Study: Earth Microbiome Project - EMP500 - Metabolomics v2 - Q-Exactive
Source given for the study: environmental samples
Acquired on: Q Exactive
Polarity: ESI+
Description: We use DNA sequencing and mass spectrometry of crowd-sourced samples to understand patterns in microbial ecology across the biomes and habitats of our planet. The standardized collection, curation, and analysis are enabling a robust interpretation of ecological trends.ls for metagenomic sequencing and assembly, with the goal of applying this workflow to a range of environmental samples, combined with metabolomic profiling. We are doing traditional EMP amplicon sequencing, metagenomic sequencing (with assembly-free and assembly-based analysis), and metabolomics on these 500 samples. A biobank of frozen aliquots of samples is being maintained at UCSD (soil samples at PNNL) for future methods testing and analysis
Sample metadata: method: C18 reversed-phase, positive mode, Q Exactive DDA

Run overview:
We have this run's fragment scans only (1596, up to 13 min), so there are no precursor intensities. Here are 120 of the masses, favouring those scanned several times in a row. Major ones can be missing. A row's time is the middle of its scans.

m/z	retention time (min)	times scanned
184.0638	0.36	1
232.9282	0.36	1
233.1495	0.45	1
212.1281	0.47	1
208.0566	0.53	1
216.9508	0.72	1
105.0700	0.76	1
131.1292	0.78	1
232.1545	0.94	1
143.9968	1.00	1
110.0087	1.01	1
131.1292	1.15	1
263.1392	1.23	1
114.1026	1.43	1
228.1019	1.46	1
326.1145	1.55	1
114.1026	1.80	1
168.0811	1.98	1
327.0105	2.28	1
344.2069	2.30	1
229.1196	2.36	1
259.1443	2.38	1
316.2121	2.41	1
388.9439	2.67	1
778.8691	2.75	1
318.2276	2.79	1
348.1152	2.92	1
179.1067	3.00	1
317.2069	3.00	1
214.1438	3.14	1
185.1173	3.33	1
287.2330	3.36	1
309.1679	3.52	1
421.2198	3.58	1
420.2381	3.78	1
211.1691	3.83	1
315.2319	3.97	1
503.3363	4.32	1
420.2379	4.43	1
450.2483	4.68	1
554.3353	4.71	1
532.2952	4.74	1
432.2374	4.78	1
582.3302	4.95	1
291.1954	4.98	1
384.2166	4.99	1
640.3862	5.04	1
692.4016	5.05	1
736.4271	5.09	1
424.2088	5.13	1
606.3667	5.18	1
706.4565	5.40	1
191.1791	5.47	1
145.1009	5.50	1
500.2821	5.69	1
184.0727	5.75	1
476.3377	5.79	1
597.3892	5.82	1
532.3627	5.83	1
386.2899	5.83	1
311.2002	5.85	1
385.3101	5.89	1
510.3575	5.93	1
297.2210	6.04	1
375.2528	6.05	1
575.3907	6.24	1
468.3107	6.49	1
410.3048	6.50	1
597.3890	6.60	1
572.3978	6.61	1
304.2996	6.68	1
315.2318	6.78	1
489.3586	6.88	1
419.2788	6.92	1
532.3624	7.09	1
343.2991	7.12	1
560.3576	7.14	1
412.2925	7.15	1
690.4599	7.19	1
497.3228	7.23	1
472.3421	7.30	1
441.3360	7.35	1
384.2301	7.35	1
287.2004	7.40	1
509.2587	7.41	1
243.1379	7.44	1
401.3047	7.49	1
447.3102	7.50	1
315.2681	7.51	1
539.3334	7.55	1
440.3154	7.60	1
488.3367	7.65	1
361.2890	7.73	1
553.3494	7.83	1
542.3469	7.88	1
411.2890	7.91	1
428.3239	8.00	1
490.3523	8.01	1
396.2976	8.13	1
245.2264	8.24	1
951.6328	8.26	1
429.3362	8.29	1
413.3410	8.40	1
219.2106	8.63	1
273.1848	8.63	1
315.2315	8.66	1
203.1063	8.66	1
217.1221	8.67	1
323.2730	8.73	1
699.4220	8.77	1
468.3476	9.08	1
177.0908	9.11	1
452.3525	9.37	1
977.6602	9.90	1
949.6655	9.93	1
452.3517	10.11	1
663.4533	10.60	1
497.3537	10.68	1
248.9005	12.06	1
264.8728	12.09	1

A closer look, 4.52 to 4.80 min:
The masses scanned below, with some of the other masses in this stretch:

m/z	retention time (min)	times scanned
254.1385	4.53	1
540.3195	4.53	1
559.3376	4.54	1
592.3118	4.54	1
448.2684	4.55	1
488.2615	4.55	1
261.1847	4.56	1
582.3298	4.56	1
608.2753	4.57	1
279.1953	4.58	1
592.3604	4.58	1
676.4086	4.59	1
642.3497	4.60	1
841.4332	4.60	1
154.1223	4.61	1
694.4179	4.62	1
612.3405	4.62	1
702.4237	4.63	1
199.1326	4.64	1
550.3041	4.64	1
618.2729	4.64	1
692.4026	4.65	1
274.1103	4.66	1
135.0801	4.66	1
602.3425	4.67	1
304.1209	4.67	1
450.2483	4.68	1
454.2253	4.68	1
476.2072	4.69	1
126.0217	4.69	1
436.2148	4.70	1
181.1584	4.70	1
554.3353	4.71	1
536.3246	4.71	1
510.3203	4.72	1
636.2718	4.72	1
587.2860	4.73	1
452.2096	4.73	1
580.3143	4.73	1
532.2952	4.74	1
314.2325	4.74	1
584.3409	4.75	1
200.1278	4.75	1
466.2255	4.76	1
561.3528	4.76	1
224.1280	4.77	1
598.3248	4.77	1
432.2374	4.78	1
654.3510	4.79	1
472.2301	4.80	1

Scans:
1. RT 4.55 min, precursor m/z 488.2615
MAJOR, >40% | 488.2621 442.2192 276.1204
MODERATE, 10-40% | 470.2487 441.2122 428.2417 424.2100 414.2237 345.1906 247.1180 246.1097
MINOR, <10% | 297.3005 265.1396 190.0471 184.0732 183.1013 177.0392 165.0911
Mass differences fit C2H6O to 442.2192, C2H4O2 to 428.2417. Ion formula probably C25H39NNaO7+.

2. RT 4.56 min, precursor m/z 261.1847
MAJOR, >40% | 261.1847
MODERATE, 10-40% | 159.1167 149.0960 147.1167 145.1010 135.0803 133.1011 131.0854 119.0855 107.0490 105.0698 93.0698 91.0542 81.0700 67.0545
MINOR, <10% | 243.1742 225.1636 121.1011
Fragments: 145.1010 C11H13+, 135.0803 C9H11O+, 131.0854 C10H11+, 119.0855 C9H11+, 105.0698 C8H9+, 91.0542 C7H7+. The ion is C17H25O2+.

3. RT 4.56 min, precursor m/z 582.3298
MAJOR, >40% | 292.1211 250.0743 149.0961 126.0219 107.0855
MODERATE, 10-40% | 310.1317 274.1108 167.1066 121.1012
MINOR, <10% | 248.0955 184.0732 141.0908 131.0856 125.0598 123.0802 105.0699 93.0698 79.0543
By mass alone: 149.0961 C10H13O+, 141.0908 C8H13O2+, 107.0855 C8H11+, 93.0698 C7H9+, 79.0543 C6H7+. Ranked ion formulas (unconfirmed): C27H52NO10S+, score 0.78. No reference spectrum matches.

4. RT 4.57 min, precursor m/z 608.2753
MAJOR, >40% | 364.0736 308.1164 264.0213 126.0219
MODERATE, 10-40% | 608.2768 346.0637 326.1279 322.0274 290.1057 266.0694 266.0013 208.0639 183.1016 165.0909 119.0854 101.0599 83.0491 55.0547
Ion formula probably C36H38N3O6+.

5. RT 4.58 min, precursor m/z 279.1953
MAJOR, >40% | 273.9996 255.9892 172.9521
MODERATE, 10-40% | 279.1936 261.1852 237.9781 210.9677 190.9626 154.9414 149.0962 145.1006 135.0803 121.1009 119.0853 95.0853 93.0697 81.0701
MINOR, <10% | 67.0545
Mass differences fit H2O to 261.1852. Assigned ions: 261.1852 C17H25O2+, 149.0962 C10H13O+, 135.0803 C9H11O+, 81.0701 C6H9+. The ion is C17H27O3+. Some main peaks are unassigned, so the spectrum may be mixed.

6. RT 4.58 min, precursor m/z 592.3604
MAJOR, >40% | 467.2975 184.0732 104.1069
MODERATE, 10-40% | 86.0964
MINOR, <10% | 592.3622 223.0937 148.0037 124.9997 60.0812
Ion formula probably C29H55NO9P+.

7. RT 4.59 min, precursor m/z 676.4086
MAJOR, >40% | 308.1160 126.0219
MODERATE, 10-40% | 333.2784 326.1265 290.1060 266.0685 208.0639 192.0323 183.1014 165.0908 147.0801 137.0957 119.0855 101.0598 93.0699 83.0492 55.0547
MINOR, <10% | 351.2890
By mass alone: 137.0957 C9H13O+, 119.0855 C9H11+, 101.0598 C5H9O2+, 83.0492 C5H7O+, 55.0547 C4H7+. Formula: undetermined. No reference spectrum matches.

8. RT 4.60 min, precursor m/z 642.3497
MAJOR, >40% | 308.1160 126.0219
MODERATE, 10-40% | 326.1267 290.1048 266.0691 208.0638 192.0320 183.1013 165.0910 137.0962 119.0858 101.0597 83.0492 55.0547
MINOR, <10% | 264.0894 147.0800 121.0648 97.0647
By mass alone: 137.0962 C9H13O+, 119.0858 C9H11+, 101.0597 C5H9O2+, 83.0492 C5H7O+, 55.0547 C4H7+. Formula: undetermined. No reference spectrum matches.

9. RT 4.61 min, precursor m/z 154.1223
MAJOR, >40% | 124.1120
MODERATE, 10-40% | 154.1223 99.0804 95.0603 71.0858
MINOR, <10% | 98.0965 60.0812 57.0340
Mass differences fit CH2O to 124.1120. Ion formula probably C9H16NO+.

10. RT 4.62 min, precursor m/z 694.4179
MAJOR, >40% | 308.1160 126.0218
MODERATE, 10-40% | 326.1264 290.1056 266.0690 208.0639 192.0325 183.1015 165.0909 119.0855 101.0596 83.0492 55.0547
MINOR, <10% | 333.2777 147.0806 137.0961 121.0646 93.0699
By mass alone: 137.0961 C9H13O+, 119.0855 C9H11+, 101.0596 C5H9O2+, 83.0492 C5H7O+, 55.0547 C4H7+. Formula: undetermined. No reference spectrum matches.

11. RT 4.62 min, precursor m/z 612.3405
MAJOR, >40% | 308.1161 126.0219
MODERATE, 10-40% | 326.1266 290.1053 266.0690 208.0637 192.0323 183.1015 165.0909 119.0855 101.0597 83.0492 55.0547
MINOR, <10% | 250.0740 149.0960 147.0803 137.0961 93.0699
By mass alone: 149.0960 C10H13O+, 119.0855 C9H11+, 101.0597 C5H9O2+, 83.0492 C5H7O+, 55.0547 C4H7+. Formula: undetermined. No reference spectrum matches.

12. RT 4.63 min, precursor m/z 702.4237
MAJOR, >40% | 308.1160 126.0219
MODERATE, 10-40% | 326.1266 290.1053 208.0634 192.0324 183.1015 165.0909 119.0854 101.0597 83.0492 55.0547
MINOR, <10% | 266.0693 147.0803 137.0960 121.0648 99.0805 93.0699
By mass alone: 137.0960 C9H13O+, 119.0854 C9H11+, 101.0597 C5H9O2+, 83.0492 C5H7O+, 55.0547 C4H7+. Formula: undetermined. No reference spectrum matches.

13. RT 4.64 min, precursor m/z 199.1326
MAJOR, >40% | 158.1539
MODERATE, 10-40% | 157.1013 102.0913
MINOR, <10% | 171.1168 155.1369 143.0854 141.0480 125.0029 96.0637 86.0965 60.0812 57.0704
The ion is C11H19O3+. A better scan would help confirm this. Some main peaks are unassigned, so the spectrum may be mixed.

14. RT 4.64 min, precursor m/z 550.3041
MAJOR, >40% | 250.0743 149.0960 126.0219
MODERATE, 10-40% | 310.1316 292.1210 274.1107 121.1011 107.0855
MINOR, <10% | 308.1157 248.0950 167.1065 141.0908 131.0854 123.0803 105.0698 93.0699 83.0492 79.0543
Ion formula probably C26H48NO9S+.

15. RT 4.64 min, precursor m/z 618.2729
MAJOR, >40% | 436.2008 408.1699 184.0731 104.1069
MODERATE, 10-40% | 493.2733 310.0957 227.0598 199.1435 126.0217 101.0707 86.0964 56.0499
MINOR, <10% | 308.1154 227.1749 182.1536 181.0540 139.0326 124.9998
By mass alone: 104.1069 C5H14NO+, 101.0707 C4H9N2O+, 86.0964 C5H12N+, 56.0499 C3H6N+. Formula: undetermined. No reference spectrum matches.

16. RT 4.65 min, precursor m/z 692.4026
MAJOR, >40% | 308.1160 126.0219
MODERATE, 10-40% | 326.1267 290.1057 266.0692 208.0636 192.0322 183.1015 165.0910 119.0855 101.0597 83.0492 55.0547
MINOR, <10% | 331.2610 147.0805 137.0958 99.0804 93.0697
By mass alone: 137.0958 C9H13O+, 119.0855 C9H11+, 101.0597 C5H9O2+, 83.0492 C5H7O+, 55.0547 C4H7+. Formula: undetermined. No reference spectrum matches.

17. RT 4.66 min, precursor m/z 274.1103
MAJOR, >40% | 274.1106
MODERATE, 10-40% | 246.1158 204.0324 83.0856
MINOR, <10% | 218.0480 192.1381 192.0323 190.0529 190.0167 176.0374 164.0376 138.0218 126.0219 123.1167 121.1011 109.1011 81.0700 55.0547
Mass differences fit CO to 246.1158, C4H8 to 218.0480. By mass alone: 109.1011 C8H13+, 83.0856 C6H11+, 81.0700 C6H9+, 55.0547 C4H7+. Ranked ion formulas (unconfirmed): C12H20NO4S+, score 0.59. If right, neutral C12H19NO4S, [M+H]+. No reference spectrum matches.

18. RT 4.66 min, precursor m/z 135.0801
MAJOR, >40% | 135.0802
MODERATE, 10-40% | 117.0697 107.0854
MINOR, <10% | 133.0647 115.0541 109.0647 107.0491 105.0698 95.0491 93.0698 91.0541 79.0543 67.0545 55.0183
Fragment formulas: 117.0697 C9H9+, 107.0854 C8H11+, 79.0543 C6H7+. The ion is C9H11O+.

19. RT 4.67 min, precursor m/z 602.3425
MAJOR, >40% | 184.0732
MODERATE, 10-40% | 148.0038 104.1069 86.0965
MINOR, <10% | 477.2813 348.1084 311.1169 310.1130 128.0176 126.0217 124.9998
Assigned product ions: 184.0732 C5H15NO4P+, 124.9998 C2H6O4P+, 104.1069 C5H14NO+, 86.0965 C5H12N+. Tentatively the lipid PC 22:4;O (C30H52NO9P, [M+H]+).

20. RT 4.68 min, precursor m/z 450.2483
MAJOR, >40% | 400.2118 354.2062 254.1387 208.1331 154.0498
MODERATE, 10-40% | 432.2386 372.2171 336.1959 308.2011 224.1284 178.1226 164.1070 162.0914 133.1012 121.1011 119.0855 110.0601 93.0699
Likely formula C24H35NO7 ([M+H]+, ion C24H36NO7+).

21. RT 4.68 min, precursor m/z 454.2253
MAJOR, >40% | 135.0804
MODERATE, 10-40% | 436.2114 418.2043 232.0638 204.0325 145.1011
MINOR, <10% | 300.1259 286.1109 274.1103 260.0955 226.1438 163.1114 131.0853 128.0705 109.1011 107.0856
Mass differences fit 2 H2O to 418.2043. Ion formula probably C23H36NO6S+.

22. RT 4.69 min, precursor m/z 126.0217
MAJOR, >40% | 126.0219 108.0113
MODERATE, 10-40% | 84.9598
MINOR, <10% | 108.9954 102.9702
[M+H]+ of C2H7NO3S: Taurine, NCCS(=O)(=O)O, or an isomer much like it.
Structure candidates for C2H7NO3S [M+H]+, most likely first: Taurine, NCCS(=O)(=O)O: 47% | none of these: 53%

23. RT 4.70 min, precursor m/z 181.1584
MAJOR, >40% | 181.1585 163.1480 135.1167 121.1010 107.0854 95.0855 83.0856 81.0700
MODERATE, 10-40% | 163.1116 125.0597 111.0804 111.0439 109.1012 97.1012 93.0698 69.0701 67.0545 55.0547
The ion is C12H21O+.

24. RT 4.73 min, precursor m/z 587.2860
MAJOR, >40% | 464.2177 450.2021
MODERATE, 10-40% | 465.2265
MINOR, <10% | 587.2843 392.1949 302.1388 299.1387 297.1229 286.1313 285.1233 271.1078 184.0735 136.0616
Assigned ions: 464.2177 C26H30N3O5+, 450.2021 C25H28N3O5+. Likely formula C33H38N4O6 ([M+H]+, ion C33H39N4O6+).

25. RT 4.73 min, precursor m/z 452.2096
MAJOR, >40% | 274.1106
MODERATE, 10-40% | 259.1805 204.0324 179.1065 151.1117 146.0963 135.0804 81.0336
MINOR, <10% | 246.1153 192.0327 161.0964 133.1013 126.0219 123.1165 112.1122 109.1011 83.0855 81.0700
Ranked ion formulas (unconfirmed): C23H34NO6S+, score 0.61; C26H31ClN3O2+, score 0.09. If C23H34NO6S+: peaks explained: 274.1106 C12H20NO4S+, 204.0324 C7H10NO4S+, 179.1065 C11H15O2+, 146.0963 C10H12N+, 135.0804 C9H11O+, 81.0336 C5H5O+. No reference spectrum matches.

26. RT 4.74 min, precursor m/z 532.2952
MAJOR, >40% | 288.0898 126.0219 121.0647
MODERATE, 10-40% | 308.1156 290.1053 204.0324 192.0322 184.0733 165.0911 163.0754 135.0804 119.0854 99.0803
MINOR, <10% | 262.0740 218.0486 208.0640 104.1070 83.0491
Peaks explained: 288.0898 C12H18NO5S+, 126.0219 C2H8NO3S+, 121.0647 C8H9O+. The ion is C26H46NO8S+.

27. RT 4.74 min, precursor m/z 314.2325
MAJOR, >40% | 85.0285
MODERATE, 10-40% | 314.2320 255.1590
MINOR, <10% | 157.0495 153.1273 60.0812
The precursor loses C3H9N (trimethylamine) to 255.1590. Diagnostic: 85.0285 acylcarnitine marker, 60.0812 protonated trimethylamine. [M]+ of CAR 10:1, C17H32NO4; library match, given at the level the spectrum supports.

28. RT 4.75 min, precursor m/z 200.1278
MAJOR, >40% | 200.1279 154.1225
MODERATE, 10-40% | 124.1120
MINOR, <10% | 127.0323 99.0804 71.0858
The ion is C10H18NO3+. Class: Carboxylic acids and derivatives.

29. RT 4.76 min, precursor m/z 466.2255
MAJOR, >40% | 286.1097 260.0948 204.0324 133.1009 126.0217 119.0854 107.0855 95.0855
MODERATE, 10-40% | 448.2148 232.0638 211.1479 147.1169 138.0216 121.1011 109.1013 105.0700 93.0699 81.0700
Mass differences fit H2O to 448.2148. Ion formula probably C24H36NO6S+.

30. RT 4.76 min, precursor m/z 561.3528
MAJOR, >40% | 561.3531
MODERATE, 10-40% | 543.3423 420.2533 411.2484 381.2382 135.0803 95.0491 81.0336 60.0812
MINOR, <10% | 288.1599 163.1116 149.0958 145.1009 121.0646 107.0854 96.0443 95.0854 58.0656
Assigned product ions: 543.3423 C31H47N2O6+, 411.2484 C21H35N2O6+, 135.0803 C9H11O+, 60.0812 C3H10N+. Ion formula probably C31H49N2O7+.

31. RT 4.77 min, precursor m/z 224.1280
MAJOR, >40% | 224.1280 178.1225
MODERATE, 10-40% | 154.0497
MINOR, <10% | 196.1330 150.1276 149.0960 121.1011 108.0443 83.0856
The ion is C12H18NO3+.

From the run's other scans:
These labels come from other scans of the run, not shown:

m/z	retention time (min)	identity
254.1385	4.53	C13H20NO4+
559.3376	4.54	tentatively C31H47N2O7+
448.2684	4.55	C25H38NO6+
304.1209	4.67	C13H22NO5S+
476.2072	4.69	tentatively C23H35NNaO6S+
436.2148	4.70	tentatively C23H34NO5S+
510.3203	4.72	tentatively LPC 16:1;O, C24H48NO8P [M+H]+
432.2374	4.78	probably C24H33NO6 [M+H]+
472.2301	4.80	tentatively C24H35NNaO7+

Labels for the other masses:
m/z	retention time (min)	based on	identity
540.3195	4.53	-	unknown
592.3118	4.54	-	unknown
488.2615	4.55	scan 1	tentatively C25H39NNaO7+
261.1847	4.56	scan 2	C17H25O2+
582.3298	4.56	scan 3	unknown
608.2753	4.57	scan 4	tentatively C36H38N3O6+
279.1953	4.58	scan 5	probably C17H27O3+ (the spectrum may be mixed)
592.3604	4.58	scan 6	tentatively C29H55NO9P+
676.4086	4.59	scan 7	unknown
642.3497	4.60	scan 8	unknown
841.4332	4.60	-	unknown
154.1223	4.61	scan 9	tentatively C9H16NO+
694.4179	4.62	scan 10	unknown
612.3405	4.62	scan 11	unknown
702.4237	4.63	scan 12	unknown
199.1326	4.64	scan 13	probably C11H19O3+ (the spectrum may be mixed)
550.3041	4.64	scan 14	tentatively C26H48NO9S+
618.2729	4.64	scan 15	unknown
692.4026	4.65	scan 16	unknown
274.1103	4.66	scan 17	unknown
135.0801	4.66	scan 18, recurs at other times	C9H11O+ (perhaps background, or a peak's tail)
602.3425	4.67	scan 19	tentatively PC 22:4;O, C30H52NO9P [M+H]+
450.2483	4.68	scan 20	probably C24H35NO7 [M+H]+
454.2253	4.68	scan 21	tentatively C23H36NO6S+
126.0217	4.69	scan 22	Taurine or an isomer, C2H7NO3S [M+H]+
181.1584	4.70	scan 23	C12H21O+
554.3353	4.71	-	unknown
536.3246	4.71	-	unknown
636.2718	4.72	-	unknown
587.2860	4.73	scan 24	probably C33H38N4O6 [M+H]+
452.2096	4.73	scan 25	unknown
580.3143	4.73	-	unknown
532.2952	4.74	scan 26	C26H46NO8S+
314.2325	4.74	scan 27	putatively CAR 10:1, C17H32NO4 [M]+
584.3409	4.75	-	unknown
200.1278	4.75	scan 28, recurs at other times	C10H18NO3+ (perhaps background, or a peak's tail)
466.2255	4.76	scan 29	tentatively C24H36NO6S+
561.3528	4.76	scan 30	tentatively C31H49N2O7+
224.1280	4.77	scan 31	C12H18NO3+
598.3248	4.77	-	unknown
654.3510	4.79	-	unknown